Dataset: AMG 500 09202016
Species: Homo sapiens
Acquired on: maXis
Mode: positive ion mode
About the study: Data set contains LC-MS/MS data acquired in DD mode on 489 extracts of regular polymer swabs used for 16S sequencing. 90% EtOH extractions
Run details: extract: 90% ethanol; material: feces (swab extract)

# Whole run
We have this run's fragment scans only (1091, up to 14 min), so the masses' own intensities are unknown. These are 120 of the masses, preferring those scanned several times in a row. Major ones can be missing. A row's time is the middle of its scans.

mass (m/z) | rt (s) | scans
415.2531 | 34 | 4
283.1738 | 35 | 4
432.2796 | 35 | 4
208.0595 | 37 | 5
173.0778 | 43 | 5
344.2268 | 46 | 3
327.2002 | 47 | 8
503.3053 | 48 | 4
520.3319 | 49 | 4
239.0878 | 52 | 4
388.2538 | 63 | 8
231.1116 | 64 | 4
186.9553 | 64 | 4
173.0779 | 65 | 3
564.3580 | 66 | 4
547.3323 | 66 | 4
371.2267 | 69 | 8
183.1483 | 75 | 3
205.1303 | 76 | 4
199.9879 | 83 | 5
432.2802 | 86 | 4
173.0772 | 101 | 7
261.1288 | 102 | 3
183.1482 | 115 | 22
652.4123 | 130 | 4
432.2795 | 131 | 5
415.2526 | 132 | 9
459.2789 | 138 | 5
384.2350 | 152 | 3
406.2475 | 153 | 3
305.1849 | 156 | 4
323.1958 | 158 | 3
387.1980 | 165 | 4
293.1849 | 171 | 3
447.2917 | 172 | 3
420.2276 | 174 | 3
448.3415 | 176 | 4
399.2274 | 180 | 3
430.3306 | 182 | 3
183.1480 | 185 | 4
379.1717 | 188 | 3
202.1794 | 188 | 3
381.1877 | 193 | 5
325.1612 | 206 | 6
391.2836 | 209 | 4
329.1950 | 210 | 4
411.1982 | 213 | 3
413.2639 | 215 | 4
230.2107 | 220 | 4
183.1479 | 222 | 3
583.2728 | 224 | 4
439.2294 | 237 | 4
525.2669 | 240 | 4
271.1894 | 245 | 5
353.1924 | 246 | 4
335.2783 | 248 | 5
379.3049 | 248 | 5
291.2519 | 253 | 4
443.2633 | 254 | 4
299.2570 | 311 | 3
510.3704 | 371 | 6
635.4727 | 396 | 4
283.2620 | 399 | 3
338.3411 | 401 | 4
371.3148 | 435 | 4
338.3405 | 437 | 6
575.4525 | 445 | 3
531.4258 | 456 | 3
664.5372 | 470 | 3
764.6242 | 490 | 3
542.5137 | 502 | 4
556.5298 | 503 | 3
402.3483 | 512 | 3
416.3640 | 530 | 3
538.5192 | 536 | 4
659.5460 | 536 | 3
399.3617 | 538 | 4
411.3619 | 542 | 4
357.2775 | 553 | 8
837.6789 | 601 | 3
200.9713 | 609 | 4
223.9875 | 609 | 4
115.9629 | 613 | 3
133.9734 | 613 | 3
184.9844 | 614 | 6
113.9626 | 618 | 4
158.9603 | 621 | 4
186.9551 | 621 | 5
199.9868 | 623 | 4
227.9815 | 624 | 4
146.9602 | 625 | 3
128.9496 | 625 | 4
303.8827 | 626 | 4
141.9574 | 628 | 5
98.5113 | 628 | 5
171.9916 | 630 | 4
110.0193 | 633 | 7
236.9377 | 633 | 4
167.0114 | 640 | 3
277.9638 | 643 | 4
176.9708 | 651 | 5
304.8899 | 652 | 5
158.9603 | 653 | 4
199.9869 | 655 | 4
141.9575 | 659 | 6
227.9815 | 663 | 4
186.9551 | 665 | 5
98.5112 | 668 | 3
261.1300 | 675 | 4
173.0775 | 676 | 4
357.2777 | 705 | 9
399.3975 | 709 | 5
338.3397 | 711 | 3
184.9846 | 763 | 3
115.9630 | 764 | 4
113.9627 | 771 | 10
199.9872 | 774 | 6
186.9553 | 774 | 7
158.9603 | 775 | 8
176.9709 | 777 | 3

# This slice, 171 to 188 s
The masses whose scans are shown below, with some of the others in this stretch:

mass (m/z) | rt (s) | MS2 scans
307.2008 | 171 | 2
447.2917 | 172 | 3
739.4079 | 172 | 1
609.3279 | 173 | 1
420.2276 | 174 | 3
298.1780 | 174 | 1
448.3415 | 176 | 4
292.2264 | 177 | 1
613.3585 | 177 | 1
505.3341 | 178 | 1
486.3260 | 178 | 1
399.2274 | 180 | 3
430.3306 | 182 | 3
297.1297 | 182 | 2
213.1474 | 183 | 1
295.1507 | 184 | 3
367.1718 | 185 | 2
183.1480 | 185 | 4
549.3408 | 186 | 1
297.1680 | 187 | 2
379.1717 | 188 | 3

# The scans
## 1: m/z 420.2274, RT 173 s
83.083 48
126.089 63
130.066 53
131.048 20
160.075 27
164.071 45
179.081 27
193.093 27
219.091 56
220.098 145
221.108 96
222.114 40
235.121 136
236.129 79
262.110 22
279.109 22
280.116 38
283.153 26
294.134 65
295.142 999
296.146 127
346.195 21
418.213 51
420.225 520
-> Ion formula probably C25H30N3O3+. Estimated probability 0.66.
Annotated peaks:
  219.091: C15H11N2+
  220.098: C15H12N2+•
  235.121: C16H15N2+ (loss of C9H15NO3)
  295.142: C18H19N2O2+ (loss of C7H11NO)
  420.225: precursor

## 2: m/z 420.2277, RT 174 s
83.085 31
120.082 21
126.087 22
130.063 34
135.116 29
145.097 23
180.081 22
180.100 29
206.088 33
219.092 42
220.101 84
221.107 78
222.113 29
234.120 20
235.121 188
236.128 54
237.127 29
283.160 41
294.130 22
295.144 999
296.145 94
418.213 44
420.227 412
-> Ion formula probably C25H30N3O3+. Estimated probability 0.66.
Annotated peaks:
  221.107: C15H13N2+ (loss of C10H17NO3)
  235.121: C16H15N2+ (loss of C9H15NO3)
  295.144: C18H19N2O2+ (loss of C7H11NO)
  420.227: precursor

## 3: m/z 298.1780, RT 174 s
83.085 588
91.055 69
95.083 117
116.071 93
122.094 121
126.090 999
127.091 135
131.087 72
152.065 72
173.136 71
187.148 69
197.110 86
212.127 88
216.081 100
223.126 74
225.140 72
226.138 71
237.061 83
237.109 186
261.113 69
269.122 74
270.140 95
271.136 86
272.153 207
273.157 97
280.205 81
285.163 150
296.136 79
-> Ion formula probably C17H25NNaO2+. Estimated probability 0.68.
Annotated peaks:
  83.085: C6H11+
  122.094: C6H13NNa+ (loss of C11H12O2)
  126.090: C7H12NO+ (loss of C10H13NaO)
Structure candidates for C17H25NO2 [M+Na]+, most likely first:
  Menthyl anthranilate, CC1CCC(C(C)C)C(OC(=O)c2ccccc2N)C1 0.25
  something else 0.75

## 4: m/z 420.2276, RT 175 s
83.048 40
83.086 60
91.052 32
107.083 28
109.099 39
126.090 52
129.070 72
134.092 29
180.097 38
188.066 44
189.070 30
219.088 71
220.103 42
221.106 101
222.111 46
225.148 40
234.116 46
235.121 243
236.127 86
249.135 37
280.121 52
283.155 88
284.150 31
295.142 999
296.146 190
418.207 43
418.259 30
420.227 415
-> Ion formula probably C25H30N3O3+. Estimated probability 0.66.
Annotated peaks:
  126.090: C7H12NO+
  129.070: C10H9+
  221.106: C15H13N2+ (loss of C10H17NO3)
  225.148: C13H21O3+ (loss of C12H9N3)
  235.121: C16H15N2+ (loss of C9H15NO3)
  295.142: C18H19N2O2+ (loss of C7H11NO)
  420.227: precursor

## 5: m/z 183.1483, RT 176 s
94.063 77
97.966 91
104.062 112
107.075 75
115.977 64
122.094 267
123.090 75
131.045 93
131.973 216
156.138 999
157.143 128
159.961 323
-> Ion formula C10H19N2O+; adduct and structure open. A better scan would help confirm this.

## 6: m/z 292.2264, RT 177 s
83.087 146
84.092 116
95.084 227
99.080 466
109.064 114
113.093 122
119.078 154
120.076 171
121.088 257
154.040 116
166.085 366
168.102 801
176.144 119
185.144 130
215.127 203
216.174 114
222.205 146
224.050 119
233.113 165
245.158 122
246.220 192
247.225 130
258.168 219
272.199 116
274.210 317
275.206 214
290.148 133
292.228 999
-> Precursor loses CH2O2 to 246.220. Fragments with one fitting formula: 99.080 C6H11O+.

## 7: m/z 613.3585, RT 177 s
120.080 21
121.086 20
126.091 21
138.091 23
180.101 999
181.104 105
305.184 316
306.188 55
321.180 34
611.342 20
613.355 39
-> Ion formula probably C33H49N4O7+. Estimated probability 0.70. Class: Tetrapyrroles and derivatives.
Annotated peaks:
  180.101: C10H14NO2+
  305.184: C17H25N2O3+
  613.355: precursor

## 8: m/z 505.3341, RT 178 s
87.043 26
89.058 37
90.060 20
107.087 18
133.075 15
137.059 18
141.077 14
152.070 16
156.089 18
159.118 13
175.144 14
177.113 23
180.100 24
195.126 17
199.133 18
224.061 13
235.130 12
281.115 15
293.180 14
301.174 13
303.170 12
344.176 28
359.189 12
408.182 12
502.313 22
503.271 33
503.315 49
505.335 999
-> Fragments with one fitting formula: 152.070 C8H10NO2+, 89.058 C4H9O2+, 87.043 C4H7O2+. Possible markers: 89.058 (polyethylene glycol unit).

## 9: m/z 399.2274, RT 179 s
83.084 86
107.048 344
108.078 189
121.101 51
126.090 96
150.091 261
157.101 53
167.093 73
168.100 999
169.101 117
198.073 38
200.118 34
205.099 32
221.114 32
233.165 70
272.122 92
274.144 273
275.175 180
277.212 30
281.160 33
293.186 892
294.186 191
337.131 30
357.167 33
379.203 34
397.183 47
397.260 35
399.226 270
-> Likely formula C23H30N2O4 ([M+H]+, ion C23H31N2O4+). Estimated probability 0.82.
Annotated peaks:
  107.048: C7H7O+
  121.101: C9H13+
  126.090: C7H12NO+
  157.101: C12H13+
  168.100: C9H14NO2+
  275.175: C16H23N2O2+ (loss of C7H8O2)
  293.186: C21H25O+ (loss of C2H6N2O3)
  399.226: precursor

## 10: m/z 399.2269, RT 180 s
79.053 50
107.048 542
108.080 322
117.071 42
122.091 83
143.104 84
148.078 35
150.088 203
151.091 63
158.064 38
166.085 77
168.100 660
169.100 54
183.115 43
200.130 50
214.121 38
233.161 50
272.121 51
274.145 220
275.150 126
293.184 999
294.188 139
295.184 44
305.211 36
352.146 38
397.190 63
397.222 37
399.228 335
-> Likely formula C23H30N2O4 ([M+H]+, ion C23H31N2O4+). Estimated probability 0.80.
Annotated peaks:
  79.053: C6H7+
  107.048: C7H7O+
  108.080: C7H10N+
  166.085: C9H12NO2+
  168.100: C9H14NO2+
  183.115: C14H15+
  275.150: C16H21NO3+•
  293.184: C16H25N2O3+ (loss of C7H6O)

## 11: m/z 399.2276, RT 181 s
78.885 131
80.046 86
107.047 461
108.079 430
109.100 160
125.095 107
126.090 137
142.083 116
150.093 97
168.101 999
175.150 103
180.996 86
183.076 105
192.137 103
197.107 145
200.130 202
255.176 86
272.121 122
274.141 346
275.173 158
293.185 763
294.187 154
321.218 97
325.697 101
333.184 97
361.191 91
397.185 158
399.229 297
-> Ion formula probably C23H31N2O4+. Estimated probability 0.57.
Annotated peaks:
  107.047: C7H7O+
  108.079: C7H10N+
  109.100: C8H13+
  125.095: C8H13O+
  126.090: C7H12NO+
  168.101: C9H14NO2+
  183.076: C8H11N2O3+
  192.137: C12H18NO+
  197.107: C13H13N2+
  200.130: C13H16N2+•
  274.141: C16H20NO3+ (loss of C7H11NO)
  275.173: C16H23N2O2+ (loss of C7H8O2)
  293.185: C16H25N2O3+ (loss of C7H6O)
  399.229: precursor

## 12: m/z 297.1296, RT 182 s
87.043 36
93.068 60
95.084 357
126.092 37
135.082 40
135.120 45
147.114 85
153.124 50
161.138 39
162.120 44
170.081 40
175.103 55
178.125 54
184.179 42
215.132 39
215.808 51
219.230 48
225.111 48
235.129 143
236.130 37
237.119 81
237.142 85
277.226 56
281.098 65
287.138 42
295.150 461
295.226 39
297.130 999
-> Ion formula C13H22NaO6+; adduct and structure open. A better scan would help confirm this.

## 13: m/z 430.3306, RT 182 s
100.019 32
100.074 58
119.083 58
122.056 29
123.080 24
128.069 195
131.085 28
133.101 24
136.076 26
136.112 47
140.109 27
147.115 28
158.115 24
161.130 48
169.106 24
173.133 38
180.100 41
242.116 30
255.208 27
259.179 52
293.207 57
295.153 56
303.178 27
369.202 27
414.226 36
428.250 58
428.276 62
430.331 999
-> Ion formula probably C27H44NO3+.

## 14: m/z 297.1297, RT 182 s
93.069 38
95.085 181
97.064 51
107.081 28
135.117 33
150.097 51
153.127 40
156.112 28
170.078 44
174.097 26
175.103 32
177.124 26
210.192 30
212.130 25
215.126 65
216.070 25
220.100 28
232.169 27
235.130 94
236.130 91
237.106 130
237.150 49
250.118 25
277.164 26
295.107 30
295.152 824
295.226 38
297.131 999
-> Ion formula C13H22NaO6+; adduct and structure open. A better scan would help confirm this.

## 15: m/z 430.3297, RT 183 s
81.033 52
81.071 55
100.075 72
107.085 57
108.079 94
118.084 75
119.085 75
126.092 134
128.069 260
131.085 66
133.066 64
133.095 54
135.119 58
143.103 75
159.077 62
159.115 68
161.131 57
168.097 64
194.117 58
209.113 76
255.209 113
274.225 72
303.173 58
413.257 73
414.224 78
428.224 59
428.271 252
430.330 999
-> Ion formula probably C27H44NO3+.

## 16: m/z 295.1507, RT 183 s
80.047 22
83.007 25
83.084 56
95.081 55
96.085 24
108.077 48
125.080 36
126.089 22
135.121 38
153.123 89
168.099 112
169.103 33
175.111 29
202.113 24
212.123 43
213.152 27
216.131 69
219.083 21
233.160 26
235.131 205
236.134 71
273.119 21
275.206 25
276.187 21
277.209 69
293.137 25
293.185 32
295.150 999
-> Ion formula probably C14H24NaO5+. A better scan would help confirm this.

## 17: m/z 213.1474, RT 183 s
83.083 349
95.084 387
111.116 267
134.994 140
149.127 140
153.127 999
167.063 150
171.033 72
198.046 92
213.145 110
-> Ion formula probably C12H21O3+. Estimated probability 0.74.
Annotated peaks:
  95.084: C7H11+ (loss of C5H10O3)
  111.116: C8H15+ (loss of C4H6O3)
  153.127: C10H17O+ (loss of C2H4O2)
  213.145: precursor
Structure candidates for C12H20O3 [M+H]+, most likely first:
  1-(2-oxocyclohexyl)butyl acetate, CCCC(OC(C)=O)C1CCCCC1=O 0.12
  something else 0.88

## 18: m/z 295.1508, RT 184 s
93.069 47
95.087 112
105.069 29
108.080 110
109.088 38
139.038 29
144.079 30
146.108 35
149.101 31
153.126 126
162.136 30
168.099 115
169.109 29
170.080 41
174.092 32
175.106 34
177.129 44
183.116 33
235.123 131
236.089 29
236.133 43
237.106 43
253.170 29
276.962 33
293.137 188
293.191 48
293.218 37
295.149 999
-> Ion formula probably C14H24NaO5+. A better scan would help confirm this.

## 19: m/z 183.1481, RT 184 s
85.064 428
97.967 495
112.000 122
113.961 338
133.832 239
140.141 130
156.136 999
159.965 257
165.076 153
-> Ion formula probably C10H19N2O+. A better scan would help confirm this. Some main peaks are unassigned, so the spectrum may be mixed.

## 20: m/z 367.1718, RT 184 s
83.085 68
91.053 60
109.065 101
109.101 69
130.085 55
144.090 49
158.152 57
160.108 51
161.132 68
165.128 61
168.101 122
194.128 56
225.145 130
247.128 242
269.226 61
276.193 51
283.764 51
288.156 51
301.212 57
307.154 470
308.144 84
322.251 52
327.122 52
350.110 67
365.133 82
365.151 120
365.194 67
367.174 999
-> Fragments with one fitting formula: 161.132 C12H17+, 109.101 C8H13+, 83.085 C6H11+.

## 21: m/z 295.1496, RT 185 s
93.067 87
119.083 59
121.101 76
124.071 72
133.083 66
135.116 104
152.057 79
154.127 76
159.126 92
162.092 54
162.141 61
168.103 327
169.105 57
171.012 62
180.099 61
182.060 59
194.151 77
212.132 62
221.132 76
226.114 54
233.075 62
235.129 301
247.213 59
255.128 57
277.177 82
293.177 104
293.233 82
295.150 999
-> Ion formula probably C14H24NaO5+. A better scan would help confirm this.

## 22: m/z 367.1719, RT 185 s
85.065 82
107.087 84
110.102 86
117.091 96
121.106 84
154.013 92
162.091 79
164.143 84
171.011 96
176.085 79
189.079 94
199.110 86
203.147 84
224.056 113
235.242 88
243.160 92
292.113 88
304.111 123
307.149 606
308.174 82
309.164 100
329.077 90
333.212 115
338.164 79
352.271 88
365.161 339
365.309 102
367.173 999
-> Precursor loses C2H4O2 to 307.149. Fragments with one fitting formula: 164.143 C11H18N+, 154.013 C6H4NO4+, 117.091 C6H13O2+.

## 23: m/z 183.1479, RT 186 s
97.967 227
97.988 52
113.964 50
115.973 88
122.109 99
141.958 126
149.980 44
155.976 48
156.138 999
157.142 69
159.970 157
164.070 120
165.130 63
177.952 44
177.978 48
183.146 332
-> Likely formula C10H18N2O ([M+H]+, ion C10H19N2O+). A better scan would help confirm this. Estimated probability 0.78.
Annotated peaks:
  156.138: C9H18NO+ (loss of HCN)
  183.146: precursor

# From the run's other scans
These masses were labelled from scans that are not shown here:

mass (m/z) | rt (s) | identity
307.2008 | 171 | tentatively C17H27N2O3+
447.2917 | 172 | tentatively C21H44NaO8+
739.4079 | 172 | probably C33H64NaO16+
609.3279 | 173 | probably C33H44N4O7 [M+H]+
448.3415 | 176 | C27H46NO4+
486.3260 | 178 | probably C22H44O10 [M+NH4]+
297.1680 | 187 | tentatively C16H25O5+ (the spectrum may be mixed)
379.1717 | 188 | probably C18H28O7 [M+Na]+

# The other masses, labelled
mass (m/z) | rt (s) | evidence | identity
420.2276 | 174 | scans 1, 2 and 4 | tentatively C25H30N3O3+
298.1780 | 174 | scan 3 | tentatively C17H25NNaO2+
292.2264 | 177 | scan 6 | no label
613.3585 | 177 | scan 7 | tentatively C33H49N4O7+
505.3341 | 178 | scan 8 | no label
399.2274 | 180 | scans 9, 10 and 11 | probably C23H30N2O4 [M+H]+
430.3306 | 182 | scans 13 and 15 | tentatively C27H44NO3+
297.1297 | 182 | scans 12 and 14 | probably C13H22NaO6+
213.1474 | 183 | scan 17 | tentatively C12H21O3+
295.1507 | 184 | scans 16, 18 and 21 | tentatively C14H24NaO5+
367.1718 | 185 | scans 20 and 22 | no label
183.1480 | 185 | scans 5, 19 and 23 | probably C10H18N2O [M+H]+
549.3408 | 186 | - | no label